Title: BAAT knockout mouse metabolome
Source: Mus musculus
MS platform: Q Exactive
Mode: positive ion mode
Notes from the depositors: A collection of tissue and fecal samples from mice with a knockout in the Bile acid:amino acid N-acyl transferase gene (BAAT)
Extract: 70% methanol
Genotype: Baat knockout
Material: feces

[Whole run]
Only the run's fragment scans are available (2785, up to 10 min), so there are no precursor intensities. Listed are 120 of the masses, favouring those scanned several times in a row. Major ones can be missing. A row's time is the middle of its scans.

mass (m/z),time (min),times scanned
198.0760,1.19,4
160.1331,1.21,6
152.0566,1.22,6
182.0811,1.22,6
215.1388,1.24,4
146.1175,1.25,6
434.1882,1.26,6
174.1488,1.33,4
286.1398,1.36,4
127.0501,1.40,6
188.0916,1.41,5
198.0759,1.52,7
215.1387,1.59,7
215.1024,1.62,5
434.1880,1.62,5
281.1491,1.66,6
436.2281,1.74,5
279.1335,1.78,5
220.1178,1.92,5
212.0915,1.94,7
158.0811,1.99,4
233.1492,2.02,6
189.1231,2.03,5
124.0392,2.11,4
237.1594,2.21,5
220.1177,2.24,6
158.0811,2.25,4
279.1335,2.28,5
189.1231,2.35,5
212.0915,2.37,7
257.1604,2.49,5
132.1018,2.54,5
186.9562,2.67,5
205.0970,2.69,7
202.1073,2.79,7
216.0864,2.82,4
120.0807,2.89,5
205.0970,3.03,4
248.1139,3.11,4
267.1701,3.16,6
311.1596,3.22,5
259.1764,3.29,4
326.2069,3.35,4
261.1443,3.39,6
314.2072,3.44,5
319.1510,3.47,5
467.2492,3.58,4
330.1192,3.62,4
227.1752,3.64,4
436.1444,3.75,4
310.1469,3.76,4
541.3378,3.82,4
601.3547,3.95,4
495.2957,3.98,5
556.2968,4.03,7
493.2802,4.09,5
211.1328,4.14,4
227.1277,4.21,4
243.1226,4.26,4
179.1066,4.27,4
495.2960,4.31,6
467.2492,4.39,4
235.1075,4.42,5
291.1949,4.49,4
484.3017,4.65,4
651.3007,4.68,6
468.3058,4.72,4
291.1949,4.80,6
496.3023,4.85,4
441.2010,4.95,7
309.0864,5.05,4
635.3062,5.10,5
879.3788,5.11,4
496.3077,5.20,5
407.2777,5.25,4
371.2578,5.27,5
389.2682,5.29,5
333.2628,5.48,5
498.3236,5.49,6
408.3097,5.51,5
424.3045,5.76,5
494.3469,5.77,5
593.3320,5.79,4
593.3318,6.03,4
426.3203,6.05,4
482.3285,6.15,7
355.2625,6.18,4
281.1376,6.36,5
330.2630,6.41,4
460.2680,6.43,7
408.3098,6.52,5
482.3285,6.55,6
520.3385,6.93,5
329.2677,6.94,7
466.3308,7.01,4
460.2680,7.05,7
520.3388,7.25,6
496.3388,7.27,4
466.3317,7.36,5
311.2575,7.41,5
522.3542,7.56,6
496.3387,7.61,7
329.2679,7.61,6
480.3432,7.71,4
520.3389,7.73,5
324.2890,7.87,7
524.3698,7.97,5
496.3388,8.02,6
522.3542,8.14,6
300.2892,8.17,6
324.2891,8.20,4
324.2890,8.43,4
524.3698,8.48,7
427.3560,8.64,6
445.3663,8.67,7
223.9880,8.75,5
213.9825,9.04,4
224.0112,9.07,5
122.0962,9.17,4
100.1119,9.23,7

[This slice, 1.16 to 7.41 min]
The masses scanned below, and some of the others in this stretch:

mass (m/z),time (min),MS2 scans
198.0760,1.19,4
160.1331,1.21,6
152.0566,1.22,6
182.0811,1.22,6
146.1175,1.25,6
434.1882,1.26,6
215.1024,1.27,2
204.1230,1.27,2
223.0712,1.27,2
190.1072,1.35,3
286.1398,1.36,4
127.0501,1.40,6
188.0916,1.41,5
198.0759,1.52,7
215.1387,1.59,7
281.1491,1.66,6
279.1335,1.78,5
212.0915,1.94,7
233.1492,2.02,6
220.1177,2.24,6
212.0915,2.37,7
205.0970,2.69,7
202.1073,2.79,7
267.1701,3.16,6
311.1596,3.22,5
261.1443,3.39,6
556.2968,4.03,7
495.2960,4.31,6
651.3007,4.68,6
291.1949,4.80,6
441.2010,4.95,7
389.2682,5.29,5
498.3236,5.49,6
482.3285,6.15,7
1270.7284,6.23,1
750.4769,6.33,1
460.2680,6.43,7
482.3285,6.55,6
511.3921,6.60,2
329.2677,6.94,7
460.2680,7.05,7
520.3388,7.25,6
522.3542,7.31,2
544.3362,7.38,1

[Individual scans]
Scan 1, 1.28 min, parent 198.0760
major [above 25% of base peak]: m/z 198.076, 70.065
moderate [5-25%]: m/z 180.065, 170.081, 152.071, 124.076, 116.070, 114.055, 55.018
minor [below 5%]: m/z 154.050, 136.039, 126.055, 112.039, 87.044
The ion is C9H12NO4+. Confidence 1.00.
Peaks: 55.018 = C3H3O+; 70.065 = C4H8N+; 87.044 = C4H7O2+; 112.039 = C5H6NO2+; 114.055 = C5H8NO2+; 116.070 = C5H10NO2+; 124.076 = C7H10NO+; 126.055 = C6H8NO2+; 136.039 = C7H6NO2+; 152.071 = C8H10NO2+; 154.050 = C7H8NO3+; 170.081 = C8H12NO3+; 180.065 = C9H10NO3+; 198.076 = precursor

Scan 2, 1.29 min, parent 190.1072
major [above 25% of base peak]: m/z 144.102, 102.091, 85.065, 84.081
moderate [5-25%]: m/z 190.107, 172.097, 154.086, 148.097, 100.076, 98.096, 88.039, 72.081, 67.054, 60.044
The ion is C8H16NO4+. Confidence 1.00.
Peaks: 60.044 = C2H6NO+; 67.054 = C5H7+; 72.081 = C4H10N+; 84.081 = C5H10N+; 85.065 = C5H9O+; 88.039 = C3H6NO2+; 98.096 = C6H12N+; 100.076 = C5H10NO+; 102.091 = C5H12NO+; 144.102 = C7H14NO2+; 148.097 = C6H14NO3+; 154.086 = C8H12NO2+; 172.097 = C8H14NO3+; 190.107 = precursor

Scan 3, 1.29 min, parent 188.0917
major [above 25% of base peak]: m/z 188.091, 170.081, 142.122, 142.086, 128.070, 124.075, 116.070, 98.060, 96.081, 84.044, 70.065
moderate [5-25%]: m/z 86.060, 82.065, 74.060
The ion is C8H14NO4+. Confidence 0.98.
Peaks: 70.065 = C4H8N+; 74.060 = C3H8NO+; 82.065 = C5H8N+; 84.044 = C4H6NO+; 86.060 = C4H8NO+; 96.081 = C6H10N+; 98.060 = C5H8NO+; 116.070 = C5H10NO2+; 124.075 = C7H10NO+; 128.070 = C6H10NO2+; 142.086 = C7H12NO2+; 170.081 = C8H12NO3+; 188.091 = precursor
Possible structures for C8H15NO5 [M+H-H2O]+ (probability): 0.16 CCC(NC(C(=O)O)C(C)O)C(=O)O; 0.84 none of these

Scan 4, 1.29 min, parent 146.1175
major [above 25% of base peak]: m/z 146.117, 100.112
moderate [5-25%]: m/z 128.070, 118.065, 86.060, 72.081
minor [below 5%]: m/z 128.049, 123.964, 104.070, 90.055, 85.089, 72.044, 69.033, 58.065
The ion is C7H16NO2+. Confidence 1.00.
Peaks: 72.081 = C4H10N+; 86.060 = C4H8NO+; 100.112 = C6H14N+; 146.117 = precursor

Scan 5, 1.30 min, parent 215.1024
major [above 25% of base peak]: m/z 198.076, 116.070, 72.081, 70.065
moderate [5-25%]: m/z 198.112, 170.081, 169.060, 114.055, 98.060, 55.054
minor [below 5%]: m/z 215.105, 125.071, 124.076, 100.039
Ion C9H15N2O4+, likely [M+H]+ of C9H14N2O4; structure open. Confidence 0.99.
Peaks: 55.054 = C4H7+; 70.065 = C4H8N+; 72.081 = C4H10N+; 98.060 = C5H8NO+; 114.055 = C5H8NO2+; 116.070 = C5H10NO2+; 124.076 = C7H10NO+; 169.060 = C7H9N2O3+; 170.081 = C8H12NO3+; 198.076 = C9H12NO4+; 215.105 = precursor
Possible structures for C9H14N2O4 [M+H]+ (probability): 0.18 NC(=O)CCC(=O)N1CCCC1C(=O)O (in silico); 0.82 none of these

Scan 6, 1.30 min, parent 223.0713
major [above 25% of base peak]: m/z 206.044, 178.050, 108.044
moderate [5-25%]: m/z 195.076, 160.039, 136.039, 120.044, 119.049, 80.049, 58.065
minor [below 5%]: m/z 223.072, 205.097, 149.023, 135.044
Best ion formula, uncertain: C10H11N2O4+. Confidence 0.64.
Peaks: 80.049 = C5H6N+; 108.044 = C6H6NO+; 119.049 = C8H7O+; 120.044 = C7H6NO+; 136.039 = C7H6NO2+; 160.039 = C9H6NO2+; 178.050 = C9H8NO3+; 195.076 = C9H11N2O3+; 206.044 = C10H8NO4+; 223.072 = precursor

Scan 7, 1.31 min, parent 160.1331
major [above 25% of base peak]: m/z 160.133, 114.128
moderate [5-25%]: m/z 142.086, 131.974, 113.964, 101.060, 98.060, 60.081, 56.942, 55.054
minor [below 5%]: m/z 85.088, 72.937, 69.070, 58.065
The ion is C8H18NO2+. Confidence 1.00.
Peaks: 55.054 = C4H7+; 58.065 = C3H8N+; 60.081 = C3H10N+; 69.070 = C5H9+; 98.060 = C5H8NO+; 101.060 = C5H9O2+; 114.128 = C7H16N+; 160.133 = precursor

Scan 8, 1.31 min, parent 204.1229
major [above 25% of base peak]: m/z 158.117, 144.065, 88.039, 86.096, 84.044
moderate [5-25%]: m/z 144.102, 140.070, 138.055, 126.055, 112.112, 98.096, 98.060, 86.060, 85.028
The ion is C9H18NO4+. Confidence 1.00.
Peaks: 84.044 = C4H6NO+; 85.028 = C4H5O2+; 86.060 = C4H8NO+; 86.096 = C5H12N+; 88.039 = C3H6NO2+; 98.060 = C5H8NO+; 98.096 = C6H12N+; 112.112 = C7H14N+; 126.055 = C6H8NO2+; 138.055 = C7H8NO2+; 140.070 = C7H10NO2+; 144.065 = C6H10NO3+; 144.102 = C7H14NO2+; 158.117 = C8H16NO2+

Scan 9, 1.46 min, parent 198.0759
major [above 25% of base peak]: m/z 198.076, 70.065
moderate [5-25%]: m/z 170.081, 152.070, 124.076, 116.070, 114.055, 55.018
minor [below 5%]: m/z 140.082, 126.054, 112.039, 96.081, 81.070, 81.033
The ion is C9H12NO4+. Confidence 1.00.
Peaks: 55.018 = C3H3O+; 70.065 = C4H8N+; 81.070 = C6H9+; 114.055 = C5H8NO2+; 116.070 = C5H10NO2+; 124.076 = C7H10NO+; 152.070 = C8H10NO2+; 170.081 = C8H12NO3+; 198.076 = precursor

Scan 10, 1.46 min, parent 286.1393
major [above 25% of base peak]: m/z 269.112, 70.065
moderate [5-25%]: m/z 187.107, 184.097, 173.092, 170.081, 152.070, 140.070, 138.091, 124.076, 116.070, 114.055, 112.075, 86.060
Best ion formula, uncertain: C12H20N3O5+. Confidence 0.67.
Peaks: 70.065 = C4H8N+; 86.060 = C4H8NO+; 112.075 = C6H10NO+; 114.055 = C5H8NO2+; 116.070 = C5H10NO2+; 124.076 = C7H10NO+; 138.091 = C8H12NO+; 140.070 = C7H10NO2+; 152.070 = C8H10NO2+; 170.081 = C8H12NO3+; 173.092 = C7H13N2O3+; 184.097 = C9H14NO3+; 187.107 = C8H15N2O3+; 269.112 = C12H17N2O5+

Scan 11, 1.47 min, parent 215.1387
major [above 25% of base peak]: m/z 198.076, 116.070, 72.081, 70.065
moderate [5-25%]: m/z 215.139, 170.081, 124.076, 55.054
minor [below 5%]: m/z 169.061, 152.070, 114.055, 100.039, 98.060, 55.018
Ion C10H19N2O3+, likely [M+H]+ of C10H18N2O3; structure open. Confidence 0.73.
Peaks: 55.054 = C4H7+; 70.065 = C4H8N+; 72.081 = C4H10N+; 98.060 = C5H8NO+; 114.055 = C5H8NO2+; 116.070 = C5H10NO2+; 124.076 = C7H10NO+; 170.081 = C8H12NO3+; 215.139 = precursor
Possible structures for C10H18N2O3 [M+H]+ (probability): 0.26 Valylproline, CC(C)C(N)C(=O)N1CCCC1C(=O)O; 0.74 none of these

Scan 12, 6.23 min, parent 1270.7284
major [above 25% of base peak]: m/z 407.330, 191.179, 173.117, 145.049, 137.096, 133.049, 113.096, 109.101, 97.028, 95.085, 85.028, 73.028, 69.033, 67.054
Small ions: 173.117 C9H17O3+, 145.049 C6H9O4+, 137.096 C9H13O+, 113.096 C7H13O+, 109.101 C8H13+, 97.028 C5H5O2+, 95.085 C7H11+, 85.028 C4H5O2+, 73.028 C3H5O2+, 69.033 C4H5O+, 67.054 C5H7+. No formula scored well. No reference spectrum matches.

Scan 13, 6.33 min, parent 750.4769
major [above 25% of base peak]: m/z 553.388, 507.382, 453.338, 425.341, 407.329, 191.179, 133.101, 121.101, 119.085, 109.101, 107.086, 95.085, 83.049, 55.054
Ion C41H68NO11+, likely [M+NH4]+ of C41H64O11; structure open. Confidence 0.72.
Peaks: 55.054 = C4H7+; 83.049 = C5H7O+; 95.085 = C7H11+; 107.086 = C8H11+; 109.101 = C8H13+; 119.085 = C9H11+; 121.101 = C9H13+; 133.101 = C10H13+; 191.179 = C14H23+; 407.329 = C29H43O+; 425.341 = C29H45O2+; 507.382 = C34H51O3+; 553.388 = C35H53O5+

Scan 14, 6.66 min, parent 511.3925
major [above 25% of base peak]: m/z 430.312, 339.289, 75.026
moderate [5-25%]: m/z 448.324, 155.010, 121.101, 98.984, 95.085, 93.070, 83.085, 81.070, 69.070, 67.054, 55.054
Tentative formulas, best first: C29H55N2O3S+ 0.62. If C29H55N2O3S+: fragments: 448.324 C27H46NO2S+, 430.312 C27H44NOS+, 339.289 C21H39O3+, 121.101 C9H13+, 95.085 C7H11+, 93.070 C7H9+, 83.085 C6H11+, 81.070 C6H9+, 75.026 C3H7S+, 69.070 C5H9+, 67.054 C5H7+, 55.054 C4H7+. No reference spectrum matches.

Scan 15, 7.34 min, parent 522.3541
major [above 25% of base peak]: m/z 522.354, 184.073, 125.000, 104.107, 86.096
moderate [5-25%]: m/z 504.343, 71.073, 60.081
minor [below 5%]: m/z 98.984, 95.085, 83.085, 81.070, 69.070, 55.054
[M+H]+ of LPC 18:1, C26H52NO7P (rule-based lipid annotation).
Peaks: 60.081 = C3H10N+; 86.096 = C5H12N+; 104.107 = C5H14NO+; 125.000 = C2H6O4P+; 184.073 = C5H15NO4P+; 504.343 = C26H51NO6P+; 522.354 = precursor

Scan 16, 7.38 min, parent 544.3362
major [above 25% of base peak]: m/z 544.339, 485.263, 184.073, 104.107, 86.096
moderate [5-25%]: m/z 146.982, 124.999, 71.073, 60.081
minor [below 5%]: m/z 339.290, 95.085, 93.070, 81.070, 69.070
Appears at about the same time as scan 15, and the two masses fit one molecule, C26H52NO7P, as [M+H]+ there and [M+Na]+ here. That would make the ion C26H52NNaO7P+.
Peaks: 60.081 = C3H10N+; 86.096 = C5H12N+; 104.107 = C5H14NO+; 146.982 = C2H5NaO4P+; 485.263 = C23H43NaO7P+; 544.339 = precursor

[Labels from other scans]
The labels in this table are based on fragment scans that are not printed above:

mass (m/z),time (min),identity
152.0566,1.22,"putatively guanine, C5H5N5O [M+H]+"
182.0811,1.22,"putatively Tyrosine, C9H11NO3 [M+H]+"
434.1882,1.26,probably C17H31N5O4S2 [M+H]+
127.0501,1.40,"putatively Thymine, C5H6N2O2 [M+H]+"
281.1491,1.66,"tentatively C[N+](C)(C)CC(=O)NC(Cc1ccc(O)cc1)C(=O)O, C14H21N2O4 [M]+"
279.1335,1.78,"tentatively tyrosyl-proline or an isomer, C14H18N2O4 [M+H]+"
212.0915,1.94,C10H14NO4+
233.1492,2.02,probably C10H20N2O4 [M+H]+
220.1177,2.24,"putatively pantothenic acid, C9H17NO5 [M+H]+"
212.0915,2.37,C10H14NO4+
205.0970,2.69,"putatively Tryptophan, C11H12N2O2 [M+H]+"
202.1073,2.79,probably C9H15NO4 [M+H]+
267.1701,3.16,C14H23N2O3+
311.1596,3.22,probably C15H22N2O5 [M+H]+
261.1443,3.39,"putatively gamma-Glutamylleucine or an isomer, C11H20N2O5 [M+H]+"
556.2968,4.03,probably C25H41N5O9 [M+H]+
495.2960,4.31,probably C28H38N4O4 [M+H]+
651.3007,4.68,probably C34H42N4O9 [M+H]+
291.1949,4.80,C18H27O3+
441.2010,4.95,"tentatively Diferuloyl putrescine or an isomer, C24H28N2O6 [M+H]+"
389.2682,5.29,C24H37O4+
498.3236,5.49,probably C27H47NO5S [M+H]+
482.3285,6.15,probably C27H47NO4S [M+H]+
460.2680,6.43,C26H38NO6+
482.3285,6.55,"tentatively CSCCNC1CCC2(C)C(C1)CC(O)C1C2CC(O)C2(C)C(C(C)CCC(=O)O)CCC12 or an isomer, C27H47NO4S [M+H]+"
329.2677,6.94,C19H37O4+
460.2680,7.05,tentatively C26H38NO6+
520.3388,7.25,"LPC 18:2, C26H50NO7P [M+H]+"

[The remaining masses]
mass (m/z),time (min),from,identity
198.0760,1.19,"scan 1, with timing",probably [M+H-NH3]+ of the molecule that gives 215.1024 (C9H14N2O4)
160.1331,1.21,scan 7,C8H18NO2+
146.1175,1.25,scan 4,C7H16NO2+
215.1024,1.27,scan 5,probably C9H14N2O4 [M+H]+
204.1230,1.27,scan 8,C9H18NO4+
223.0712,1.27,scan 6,tentatively C10H11N2O4+
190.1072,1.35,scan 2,C8H16NO4+
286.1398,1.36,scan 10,tentatively C12H20N3O5+
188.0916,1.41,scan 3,C8H14NO4+
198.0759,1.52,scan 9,C9H12NO4+
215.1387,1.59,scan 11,probably C10H18N2O3 [M+H]+
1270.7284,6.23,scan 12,no label
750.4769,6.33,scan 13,probably C41H64O11 [M+NH4]+
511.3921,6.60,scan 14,no label
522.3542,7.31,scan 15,"LPC 18:1, C26H52NO7P [M+H]+"
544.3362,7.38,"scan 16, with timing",probably [M+Na]+ of the molecule that gives 522.3542 (LPC 18:1)

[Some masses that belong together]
- At 1.27 min, 2 masses probably come from one molecule, C9H14N2O4: 215.1024 [M+H]+ and 198.0760 [M+H-NH3]+.
- At 7.31 min, 2 masses probably come from one molecule, LPC 18:1 (C26H52NO7P): 522.3542 [M+H]+ and 544.3362 [M+Na]+.